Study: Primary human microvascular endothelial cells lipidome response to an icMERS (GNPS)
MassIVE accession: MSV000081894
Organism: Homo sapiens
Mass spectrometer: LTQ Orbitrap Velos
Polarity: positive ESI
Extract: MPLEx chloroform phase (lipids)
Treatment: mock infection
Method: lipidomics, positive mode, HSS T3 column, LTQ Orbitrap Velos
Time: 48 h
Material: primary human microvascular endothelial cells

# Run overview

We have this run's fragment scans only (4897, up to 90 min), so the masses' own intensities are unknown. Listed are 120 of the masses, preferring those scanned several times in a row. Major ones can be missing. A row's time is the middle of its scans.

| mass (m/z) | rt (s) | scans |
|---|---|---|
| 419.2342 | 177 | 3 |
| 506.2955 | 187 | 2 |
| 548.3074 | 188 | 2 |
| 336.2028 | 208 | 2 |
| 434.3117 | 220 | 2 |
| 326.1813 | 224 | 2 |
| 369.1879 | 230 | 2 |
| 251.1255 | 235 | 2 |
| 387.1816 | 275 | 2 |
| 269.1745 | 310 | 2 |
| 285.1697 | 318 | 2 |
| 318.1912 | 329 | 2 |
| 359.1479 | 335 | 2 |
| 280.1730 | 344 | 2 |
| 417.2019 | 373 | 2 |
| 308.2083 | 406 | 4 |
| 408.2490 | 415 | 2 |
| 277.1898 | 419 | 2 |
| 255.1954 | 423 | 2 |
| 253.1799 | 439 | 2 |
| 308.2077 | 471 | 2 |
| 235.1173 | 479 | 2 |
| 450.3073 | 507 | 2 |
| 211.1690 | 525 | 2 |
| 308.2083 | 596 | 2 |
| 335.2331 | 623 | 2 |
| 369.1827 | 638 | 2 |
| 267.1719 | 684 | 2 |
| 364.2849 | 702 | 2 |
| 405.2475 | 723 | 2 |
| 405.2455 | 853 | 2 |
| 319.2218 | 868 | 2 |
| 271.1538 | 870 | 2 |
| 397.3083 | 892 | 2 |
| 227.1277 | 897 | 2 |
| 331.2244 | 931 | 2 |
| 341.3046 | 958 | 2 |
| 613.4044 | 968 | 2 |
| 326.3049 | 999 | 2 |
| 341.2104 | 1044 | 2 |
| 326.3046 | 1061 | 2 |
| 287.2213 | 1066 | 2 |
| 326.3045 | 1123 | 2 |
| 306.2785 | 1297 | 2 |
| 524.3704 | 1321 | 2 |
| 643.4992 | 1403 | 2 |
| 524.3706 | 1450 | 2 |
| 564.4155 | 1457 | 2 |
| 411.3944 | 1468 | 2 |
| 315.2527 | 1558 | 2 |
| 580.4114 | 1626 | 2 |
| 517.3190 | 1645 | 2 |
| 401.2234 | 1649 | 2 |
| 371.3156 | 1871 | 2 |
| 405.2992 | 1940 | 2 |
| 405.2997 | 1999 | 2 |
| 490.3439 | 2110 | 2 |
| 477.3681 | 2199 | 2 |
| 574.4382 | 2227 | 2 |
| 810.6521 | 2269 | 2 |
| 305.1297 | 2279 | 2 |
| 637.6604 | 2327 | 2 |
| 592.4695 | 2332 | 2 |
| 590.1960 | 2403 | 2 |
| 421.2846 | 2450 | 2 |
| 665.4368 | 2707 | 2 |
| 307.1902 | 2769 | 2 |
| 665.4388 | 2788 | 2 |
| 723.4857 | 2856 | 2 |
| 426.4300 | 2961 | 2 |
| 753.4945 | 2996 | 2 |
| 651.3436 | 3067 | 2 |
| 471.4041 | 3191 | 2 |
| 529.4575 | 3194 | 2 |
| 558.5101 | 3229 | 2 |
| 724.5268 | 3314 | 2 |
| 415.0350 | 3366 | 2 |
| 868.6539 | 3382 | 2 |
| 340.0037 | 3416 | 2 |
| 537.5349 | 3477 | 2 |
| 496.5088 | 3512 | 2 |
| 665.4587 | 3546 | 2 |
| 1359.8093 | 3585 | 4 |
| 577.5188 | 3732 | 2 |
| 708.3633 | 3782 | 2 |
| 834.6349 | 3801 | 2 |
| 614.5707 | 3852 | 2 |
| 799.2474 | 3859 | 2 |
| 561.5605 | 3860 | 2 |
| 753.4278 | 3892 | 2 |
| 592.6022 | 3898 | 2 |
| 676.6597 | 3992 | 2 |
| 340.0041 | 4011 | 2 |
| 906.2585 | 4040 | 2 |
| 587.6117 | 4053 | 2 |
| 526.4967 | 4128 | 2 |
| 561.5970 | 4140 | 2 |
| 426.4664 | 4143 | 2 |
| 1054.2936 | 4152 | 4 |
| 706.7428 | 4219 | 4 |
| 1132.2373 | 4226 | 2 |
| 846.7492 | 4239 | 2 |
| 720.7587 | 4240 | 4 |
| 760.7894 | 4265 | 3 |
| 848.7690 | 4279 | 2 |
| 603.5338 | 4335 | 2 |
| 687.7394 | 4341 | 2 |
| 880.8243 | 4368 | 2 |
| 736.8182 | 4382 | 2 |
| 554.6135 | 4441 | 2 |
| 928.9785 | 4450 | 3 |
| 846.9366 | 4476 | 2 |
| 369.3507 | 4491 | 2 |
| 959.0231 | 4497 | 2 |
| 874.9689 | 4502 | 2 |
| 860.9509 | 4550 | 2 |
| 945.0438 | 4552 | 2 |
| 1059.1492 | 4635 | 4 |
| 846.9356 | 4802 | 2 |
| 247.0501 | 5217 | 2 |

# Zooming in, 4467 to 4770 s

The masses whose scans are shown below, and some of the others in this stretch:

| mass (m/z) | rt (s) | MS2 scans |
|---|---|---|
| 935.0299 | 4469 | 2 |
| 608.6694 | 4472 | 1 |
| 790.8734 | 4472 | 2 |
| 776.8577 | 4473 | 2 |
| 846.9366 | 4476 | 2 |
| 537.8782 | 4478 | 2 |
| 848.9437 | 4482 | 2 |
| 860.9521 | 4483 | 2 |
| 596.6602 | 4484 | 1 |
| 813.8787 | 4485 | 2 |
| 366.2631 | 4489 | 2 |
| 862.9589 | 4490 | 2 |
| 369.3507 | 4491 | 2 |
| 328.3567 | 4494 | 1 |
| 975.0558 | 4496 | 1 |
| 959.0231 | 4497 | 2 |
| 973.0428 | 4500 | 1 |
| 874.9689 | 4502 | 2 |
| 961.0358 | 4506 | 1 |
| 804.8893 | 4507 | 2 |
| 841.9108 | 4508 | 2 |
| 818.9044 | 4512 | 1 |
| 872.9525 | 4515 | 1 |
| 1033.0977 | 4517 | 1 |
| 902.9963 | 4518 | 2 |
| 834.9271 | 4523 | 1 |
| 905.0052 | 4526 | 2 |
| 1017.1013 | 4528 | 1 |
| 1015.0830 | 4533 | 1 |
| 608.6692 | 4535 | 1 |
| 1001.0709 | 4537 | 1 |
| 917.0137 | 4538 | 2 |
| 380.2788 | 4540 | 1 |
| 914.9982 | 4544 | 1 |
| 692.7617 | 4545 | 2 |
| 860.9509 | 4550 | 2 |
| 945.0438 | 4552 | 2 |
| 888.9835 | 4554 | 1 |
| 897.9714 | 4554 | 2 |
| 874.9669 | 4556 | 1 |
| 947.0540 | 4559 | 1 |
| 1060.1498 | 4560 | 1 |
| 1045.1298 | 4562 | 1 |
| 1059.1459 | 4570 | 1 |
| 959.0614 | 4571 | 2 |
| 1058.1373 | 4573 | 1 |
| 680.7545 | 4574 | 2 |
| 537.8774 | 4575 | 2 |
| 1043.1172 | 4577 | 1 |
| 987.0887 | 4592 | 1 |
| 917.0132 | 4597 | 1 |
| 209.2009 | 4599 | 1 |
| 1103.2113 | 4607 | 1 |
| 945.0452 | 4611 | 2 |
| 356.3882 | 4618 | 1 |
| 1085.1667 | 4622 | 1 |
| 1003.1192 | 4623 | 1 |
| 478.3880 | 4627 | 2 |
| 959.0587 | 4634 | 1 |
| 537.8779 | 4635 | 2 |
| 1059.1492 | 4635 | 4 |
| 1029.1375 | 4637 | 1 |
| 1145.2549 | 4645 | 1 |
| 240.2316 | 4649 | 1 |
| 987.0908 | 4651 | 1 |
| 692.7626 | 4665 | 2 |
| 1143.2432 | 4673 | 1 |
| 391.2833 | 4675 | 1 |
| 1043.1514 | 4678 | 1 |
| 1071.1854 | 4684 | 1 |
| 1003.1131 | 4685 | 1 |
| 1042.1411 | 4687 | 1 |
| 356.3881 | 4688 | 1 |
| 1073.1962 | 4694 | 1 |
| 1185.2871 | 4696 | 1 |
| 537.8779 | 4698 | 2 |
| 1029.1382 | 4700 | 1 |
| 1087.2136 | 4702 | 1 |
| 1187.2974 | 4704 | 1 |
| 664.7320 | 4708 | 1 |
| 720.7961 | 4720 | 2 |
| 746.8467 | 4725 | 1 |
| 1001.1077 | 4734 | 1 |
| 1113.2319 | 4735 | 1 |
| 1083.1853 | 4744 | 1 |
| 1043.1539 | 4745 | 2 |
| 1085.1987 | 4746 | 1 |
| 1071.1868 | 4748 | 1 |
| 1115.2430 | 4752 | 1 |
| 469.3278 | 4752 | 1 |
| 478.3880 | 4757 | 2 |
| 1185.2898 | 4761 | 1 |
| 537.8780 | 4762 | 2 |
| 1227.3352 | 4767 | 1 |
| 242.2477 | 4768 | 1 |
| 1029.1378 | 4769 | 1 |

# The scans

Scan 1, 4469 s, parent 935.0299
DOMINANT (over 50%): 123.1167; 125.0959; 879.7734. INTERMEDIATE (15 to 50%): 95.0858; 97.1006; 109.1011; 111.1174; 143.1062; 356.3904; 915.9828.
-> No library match. Formula: undetermined. Fragments with one fitting formula: 123.1167 C9H15+, 111.1174 C8H15+, 109.1011 C8H13+, 97.1006 C7H13+, 95.0858 C7H11+.

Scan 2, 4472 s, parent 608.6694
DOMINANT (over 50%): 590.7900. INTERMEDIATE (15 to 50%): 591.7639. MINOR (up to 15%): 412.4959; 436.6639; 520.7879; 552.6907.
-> Ion formula probably C41H86NO+.

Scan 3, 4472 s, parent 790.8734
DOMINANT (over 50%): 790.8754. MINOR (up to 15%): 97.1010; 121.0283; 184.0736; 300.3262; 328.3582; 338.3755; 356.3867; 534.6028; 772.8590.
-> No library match. Formula: undetermined. Fragments with one fitting formula: 97.1010 C7H13+.

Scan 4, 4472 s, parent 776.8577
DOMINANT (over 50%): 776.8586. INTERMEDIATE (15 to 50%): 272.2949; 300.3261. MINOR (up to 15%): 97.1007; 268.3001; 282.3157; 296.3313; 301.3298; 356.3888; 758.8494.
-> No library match. Formula: undetermined. Mass differences fit H2O to 758.8494. Fragments with one fitting formula: 97.1007 C7H13+.

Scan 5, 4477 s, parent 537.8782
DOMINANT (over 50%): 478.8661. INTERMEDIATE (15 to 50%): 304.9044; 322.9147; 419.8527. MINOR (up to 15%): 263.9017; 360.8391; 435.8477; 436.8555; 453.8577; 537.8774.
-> Likely inorganic or metal-containing ion.

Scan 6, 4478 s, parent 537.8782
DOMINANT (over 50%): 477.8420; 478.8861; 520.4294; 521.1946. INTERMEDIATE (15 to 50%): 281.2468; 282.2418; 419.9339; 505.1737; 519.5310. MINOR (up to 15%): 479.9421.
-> Likely inorganic or metal-containing ion. This scan alone may not settle the call.

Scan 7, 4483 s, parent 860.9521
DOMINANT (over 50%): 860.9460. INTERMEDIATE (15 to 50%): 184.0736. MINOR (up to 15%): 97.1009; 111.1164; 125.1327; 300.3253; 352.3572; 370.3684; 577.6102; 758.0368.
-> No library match. Formula: undetermined. Fragments with one fitting formula: 125.1327 C9H17+, 111.1164 C8H15+, 97.1009 C7H13+.

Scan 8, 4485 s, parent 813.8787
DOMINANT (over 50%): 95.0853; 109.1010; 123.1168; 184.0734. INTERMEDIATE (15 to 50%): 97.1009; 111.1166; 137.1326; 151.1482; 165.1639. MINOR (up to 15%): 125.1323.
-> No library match. Formula: undetermined. Fragments with one fitting formula: 165.1639 C12H21+, 151.1482 C11H19+, 137.1326 C10H17+, 125.1323 C9H17+, 123.1168 C9H15+, 111.1166 C8H15+, 109.1010 C8H13+, 97.1009 C7H13+, 95.0853 C7H11+.

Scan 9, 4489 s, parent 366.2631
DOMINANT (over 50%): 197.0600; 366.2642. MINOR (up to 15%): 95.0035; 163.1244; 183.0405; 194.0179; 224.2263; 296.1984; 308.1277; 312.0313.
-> Ion formula probably C21H36NO4+. This scan alone may not settle the call.

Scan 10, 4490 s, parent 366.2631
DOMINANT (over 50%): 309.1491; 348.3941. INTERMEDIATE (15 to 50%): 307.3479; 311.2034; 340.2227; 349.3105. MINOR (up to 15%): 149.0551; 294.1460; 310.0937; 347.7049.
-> Ion formula probably C21H36NO4+. This scan alone may not settle the call. Much of the strong signal is not assigned to this ion.

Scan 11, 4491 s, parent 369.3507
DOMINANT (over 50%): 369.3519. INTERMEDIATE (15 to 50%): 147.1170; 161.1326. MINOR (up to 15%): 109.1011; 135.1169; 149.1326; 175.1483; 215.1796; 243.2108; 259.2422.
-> Ion formula C27H45+; adduct and structure open.
Annotated peaks: 369.3519 precursor | 259.2422 C19H31+ | 243.2108 C18H27+ | 215.1796 C16H23+ | 175.1483 C13H19+ | 161.1326 C12H17+ | 149.1326 C11H17+ | 147.1170 C11H15+ | 135.1169 C10H15+ | 109.1011 C8H13+

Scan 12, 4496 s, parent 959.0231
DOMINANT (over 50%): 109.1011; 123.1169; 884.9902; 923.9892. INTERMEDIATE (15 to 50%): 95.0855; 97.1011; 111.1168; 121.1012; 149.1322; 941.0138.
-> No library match. Formula: undetermined. Mass differences fit H2O to 941.0138, H2O + NH3 to 923.9892. Fragments with one fitting formula: 149.1322 C11H17+, 123.1169 C9H15+, 121.1012 C9H13+, 111.1168 C8H15+, 109.1011 C8H13+, 97.1011 C7H13+, 95.0855 C7H11+.

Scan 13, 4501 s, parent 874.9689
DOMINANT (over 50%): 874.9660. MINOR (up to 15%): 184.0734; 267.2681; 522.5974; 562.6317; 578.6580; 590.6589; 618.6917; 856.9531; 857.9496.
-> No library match. Formula: undetermined.

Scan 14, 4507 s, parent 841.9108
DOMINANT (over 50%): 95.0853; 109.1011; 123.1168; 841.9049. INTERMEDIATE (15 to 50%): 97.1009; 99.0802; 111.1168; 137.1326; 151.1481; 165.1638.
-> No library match. Formula: undetermined. Fragments with one fitting formula: 165.1638 C12H21+, 151.1481 C11H19+, 137.1326 C10H17+, 123.1168 C9H15+, 111.1168 C8H15+, 109.1011 C8H13+, 97.1009 C7H13+, 95.0853 C7H11+.

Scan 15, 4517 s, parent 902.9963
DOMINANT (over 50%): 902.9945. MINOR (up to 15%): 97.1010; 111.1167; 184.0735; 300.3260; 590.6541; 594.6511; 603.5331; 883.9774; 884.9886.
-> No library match. Formula: undetermined. Mass differences fit H2O to 884.9886. Fragments with one fitting formula: 111.1167 C8H15+, 97.1010 C7H13+.

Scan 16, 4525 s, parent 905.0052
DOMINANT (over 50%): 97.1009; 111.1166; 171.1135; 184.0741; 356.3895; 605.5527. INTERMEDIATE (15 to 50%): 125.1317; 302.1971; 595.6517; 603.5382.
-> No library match. Formula: undetermined. Fragments with one fitting formula: 125.1317 C9H17+, 111.1166 C8H15+, 97.1009 C7H13+.

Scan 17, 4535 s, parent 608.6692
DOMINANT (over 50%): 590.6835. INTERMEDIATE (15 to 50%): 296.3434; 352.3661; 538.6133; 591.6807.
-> Ion formula probably C41H86NO+.

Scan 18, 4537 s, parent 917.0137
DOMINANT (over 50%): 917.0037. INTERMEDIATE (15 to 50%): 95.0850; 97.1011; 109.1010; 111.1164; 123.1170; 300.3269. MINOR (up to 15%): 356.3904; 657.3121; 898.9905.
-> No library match. Formula: undetermined. Fragments with one fitting formula: 123.1170 C9H15+, 111.1164 C8H15+, 109.1010 C8H13+, 97.1011 C7H13+, 95.0850 C7H11+.

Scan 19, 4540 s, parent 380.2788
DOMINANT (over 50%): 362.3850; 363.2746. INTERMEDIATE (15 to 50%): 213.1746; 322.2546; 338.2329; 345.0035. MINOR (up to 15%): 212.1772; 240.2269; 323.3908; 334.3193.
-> Ion formula probably C22H38NO4+. This scan alone may not settle the call.

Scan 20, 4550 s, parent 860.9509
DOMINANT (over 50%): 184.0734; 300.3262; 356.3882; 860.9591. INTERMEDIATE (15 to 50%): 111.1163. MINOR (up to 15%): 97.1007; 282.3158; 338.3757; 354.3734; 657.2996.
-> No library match. Formula: undetermined. Fragments with one fitting formula: 111.1163 C8H15+, 97.1007 C7H13+.

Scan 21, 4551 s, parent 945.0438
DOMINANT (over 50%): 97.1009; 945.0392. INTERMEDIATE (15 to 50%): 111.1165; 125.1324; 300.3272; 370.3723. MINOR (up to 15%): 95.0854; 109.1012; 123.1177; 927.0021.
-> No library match. Formula: undetermined. Fragments with one fitting formula: 125.1324 C9H17+, 123.1177 C9H15+, 111.1165 C8H15+, 109.1012 C8H13+, 97.1009 C7H13+, 95.0854 C7H11+.

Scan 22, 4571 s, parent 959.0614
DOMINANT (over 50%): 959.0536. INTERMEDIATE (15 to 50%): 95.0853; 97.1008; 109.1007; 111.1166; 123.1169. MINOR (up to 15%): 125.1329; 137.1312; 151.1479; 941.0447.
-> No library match. Formula: undetermined. Fragments with one fitting formula: 151.1479 C11H19+, 125.1329 C9H17+, 123.1169 C9H15+, 111.1166 C8H15+, 109.1007 C8H13+, 97.1008 C7H13+, 95.0853 C7H11+.

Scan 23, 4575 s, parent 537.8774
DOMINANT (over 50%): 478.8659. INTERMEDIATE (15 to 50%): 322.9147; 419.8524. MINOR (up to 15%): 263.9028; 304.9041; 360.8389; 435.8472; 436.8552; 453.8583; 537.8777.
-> Likely inorganic or metal-containing ion.

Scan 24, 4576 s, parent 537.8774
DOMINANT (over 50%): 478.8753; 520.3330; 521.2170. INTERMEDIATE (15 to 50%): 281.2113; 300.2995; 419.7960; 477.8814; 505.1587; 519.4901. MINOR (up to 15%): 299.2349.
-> Likely inorganic or metal-containing ion. This scan alone may not settle the call.

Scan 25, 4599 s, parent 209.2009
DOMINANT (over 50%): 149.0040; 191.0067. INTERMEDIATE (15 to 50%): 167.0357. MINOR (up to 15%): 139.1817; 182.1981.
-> Ion formula C13H25N2+; adduct and structure open. This scan alone may not settle the call. Much of the strong signal is not assigned to this ion.

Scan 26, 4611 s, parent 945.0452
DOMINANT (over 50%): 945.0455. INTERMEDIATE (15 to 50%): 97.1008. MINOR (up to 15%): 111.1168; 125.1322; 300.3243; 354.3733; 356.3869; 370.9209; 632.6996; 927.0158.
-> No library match. Formula: undetermined. Fragments with one fitting formula: 125.1322 C9H17+, 111.1168 C8H15+, 97.1008 C7H13+.

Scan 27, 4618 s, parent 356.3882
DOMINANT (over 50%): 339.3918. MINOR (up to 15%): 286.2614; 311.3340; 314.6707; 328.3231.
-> Ion formula probably C23H50NO+.

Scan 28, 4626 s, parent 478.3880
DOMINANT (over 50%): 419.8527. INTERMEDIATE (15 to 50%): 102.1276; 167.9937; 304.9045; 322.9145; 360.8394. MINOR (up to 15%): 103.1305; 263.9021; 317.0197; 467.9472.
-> Ion formula probably C29H52NO4+. This scan alone may not settle the call. Much of the strong signal is not assigned to this ion.

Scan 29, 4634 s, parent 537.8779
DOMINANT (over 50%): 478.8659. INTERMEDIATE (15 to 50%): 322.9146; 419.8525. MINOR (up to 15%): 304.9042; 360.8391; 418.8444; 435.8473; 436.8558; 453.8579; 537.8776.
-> Likely inorganic or metal-containing ion.

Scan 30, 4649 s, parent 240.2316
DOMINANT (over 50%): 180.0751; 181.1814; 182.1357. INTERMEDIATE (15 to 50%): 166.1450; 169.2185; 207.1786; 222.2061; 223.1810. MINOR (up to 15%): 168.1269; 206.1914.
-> Ion formula C15H30NO+; adduct and structure open. This scan alone may not settle the call. Much of the strong signal is not assigned to this ion.

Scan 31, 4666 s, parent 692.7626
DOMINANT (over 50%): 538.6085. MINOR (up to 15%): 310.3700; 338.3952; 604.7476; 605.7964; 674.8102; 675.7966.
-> Likely inorganic or metal-containing ion. This scan alone may not settle the call.

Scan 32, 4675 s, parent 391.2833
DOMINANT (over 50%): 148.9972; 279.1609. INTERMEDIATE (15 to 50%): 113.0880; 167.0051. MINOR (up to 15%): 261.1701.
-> Ion formula probably C24H39O4+. Much of the strong signal is not assigned to this ion.

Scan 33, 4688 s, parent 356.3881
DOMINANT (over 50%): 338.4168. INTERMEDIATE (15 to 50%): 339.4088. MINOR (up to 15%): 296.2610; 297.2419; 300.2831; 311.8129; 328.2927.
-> Ion formula probably C23H50NO+. This scan alone may not settle the call. Much of the strong signal is not assigned to this ion.

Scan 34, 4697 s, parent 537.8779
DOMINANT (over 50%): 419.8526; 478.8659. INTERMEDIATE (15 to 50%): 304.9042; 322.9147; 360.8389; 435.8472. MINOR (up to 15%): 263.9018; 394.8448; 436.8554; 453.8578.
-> Likely inorganic or metal-containing ion.

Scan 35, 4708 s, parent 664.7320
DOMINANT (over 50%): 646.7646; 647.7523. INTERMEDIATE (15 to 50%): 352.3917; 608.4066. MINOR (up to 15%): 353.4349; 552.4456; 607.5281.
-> Likely inorganic or metal-containing ion.

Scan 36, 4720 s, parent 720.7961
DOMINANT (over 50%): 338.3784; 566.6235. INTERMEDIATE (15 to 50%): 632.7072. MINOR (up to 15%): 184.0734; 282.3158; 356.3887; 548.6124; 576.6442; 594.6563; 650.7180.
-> Ion formula probably C49H102NO+.
Annotated peaks: 650.7180 C44H92NO+ (loss of C5H10) | 632.7072 C44H90N+ (loss of C5H12O) | 594.6563 C40H84NO+ | 566.6235 C38H80NO+ | 548.6124 C38H78N+ | 356.3887 C23H50NO+ | 338.3784 C23H48N+

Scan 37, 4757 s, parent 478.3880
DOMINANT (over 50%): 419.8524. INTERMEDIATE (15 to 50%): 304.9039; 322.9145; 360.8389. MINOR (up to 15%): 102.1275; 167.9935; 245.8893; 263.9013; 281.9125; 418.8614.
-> Ion formula probably C29H52NO4+. This scan alone may not settle the call. Much of the strong signal is not assigned to this ion.

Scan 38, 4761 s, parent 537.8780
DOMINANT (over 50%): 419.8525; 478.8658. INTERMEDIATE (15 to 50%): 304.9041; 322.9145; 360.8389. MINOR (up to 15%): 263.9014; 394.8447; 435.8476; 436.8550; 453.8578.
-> Likely inorganic or metal-containing ion.

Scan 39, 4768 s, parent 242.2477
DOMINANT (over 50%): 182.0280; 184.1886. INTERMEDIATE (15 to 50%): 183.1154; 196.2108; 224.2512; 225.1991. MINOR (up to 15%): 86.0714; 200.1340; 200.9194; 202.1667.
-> Ion formula probably C15H32NO+. This scan alone may not settle the call. Much of the strong signal is not assigned to this ion.

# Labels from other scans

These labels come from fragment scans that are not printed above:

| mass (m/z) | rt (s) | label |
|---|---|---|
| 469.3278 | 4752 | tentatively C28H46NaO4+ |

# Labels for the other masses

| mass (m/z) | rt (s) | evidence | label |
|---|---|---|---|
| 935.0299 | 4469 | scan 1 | unlabelled |
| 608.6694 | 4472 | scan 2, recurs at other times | tentatively C41H86NO+ (perhaps background, or a peak's tail) |
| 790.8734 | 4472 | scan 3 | unlabelled |
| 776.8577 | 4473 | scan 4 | unlabelled |
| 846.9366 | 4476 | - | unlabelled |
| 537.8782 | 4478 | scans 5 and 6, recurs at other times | probably an inorganic or metal-containing ion (perhaps background, or a peak's tail) |
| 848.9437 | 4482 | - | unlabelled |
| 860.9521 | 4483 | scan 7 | unlabelled |
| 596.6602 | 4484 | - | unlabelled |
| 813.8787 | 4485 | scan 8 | unlabelled |
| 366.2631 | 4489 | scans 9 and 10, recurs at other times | tentatively C21H36NO4+ (perhaps background, or a peak's tail) |
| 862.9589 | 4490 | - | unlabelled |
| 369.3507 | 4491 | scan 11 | C27H45+ |
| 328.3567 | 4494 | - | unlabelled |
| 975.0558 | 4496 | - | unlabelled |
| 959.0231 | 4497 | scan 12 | unlabelled |
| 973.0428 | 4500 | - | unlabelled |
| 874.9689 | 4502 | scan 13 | unlabelled |
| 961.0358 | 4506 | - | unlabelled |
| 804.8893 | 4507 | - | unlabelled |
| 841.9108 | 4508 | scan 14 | unlabelled |
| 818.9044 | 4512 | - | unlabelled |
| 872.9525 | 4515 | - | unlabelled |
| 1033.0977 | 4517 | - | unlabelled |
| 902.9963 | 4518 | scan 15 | unlabelled |
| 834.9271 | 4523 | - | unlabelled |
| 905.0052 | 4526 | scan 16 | unlabelled |
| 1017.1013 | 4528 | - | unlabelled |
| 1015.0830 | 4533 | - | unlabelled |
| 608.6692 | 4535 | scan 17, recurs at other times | tentatively C41H86NO+ (perhaps background, or a peak's tail) |
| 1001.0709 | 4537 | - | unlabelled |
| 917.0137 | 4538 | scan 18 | unlabelled |
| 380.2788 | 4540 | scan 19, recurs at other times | tentatively C22H38NO4+ (perhaps background, or a peak's tail) |
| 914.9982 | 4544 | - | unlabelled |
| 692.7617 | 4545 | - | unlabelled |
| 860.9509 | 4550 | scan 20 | unlabelled |
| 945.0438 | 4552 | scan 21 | unlabelled |
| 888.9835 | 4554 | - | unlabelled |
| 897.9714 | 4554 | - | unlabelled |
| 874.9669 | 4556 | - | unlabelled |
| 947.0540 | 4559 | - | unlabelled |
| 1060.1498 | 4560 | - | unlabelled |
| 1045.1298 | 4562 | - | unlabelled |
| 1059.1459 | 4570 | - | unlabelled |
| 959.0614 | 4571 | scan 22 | unlabelled |
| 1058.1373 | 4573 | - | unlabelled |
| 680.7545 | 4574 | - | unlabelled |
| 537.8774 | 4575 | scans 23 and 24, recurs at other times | probably an inorganic or metal-containing ion (perhaps background, or a peak's tail) |
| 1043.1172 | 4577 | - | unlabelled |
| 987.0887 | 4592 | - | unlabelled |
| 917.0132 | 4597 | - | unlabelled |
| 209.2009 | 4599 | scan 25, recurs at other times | probably C13H25N2+ (the spectrum may be mixed) (perhaps background, or a peak's tail) |
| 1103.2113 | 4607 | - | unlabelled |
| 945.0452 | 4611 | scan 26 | unlabelled |
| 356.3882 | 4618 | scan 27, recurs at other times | tentatively C23H50NO+ (perhaps background, or a peak's tail) |
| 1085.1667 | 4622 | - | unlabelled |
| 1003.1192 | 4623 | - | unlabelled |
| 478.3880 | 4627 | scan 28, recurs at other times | tentatively C29H52NO4+ (the spectrum may be mixed) (perhaps background, or a peak's tail) |
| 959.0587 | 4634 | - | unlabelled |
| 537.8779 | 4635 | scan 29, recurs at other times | probably an inorganic or metal-containing ion (perhaps background, or a peak's tail) |
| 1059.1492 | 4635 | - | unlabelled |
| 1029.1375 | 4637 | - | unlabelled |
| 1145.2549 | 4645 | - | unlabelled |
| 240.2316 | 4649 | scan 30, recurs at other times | probably C15H30NO+ (the spectrum may be mixed) (perhaps background, or a peak's tail) |
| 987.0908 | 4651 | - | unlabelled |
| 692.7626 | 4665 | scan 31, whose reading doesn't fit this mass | unlabelled |
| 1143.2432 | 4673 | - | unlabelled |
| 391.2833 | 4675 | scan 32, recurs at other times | tentatively C24H39O4+ (the spectrum may be mixed) (perhaps background, or a peak's tail) |
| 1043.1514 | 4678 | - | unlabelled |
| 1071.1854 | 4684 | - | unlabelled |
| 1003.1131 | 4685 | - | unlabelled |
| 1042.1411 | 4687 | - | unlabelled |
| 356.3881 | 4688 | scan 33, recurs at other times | tentatively C23H50NO+ (the spectrum may be mixed) (perhaps background, or a peak's tail) |
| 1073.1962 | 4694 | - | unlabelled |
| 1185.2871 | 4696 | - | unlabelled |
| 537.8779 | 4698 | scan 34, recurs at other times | probably an inorganic or metal-containing ion (perhaps background, or a peak's tail) |
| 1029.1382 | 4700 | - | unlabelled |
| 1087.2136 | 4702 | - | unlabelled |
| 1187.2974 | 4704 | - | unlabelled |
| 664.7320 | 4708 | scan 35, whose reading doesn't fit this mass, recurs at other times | unlabelled (perhaps background, or a peak's tail) |
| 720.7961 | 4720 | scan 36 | tentatively C49H102NO+ |
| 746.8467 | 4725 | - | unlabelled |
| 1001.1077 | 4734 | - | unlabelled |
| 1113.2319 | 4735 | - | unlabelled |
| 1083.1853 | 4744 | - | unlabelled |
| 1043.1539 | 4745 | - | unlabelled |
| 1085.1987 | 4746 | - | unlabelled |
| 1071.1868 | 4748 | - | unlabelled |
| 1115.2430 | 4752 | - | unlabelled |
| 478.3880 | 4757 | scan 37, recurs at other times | tentatively C29H52NO4+ (the spectrum may be mixed) (perhaps background, or a peak's tail) |
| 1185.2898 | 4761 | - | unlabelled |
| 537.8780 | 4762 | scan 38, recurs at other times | probably an inorganic or metal-containing ion (perhaps background, or a peak's tail) |
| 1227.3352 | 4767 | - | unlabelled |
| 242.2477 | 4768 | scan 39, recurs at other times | tentatively C15H32NO+ (the spectrum may be mixed) (perhaps background, or a peak's tail) |
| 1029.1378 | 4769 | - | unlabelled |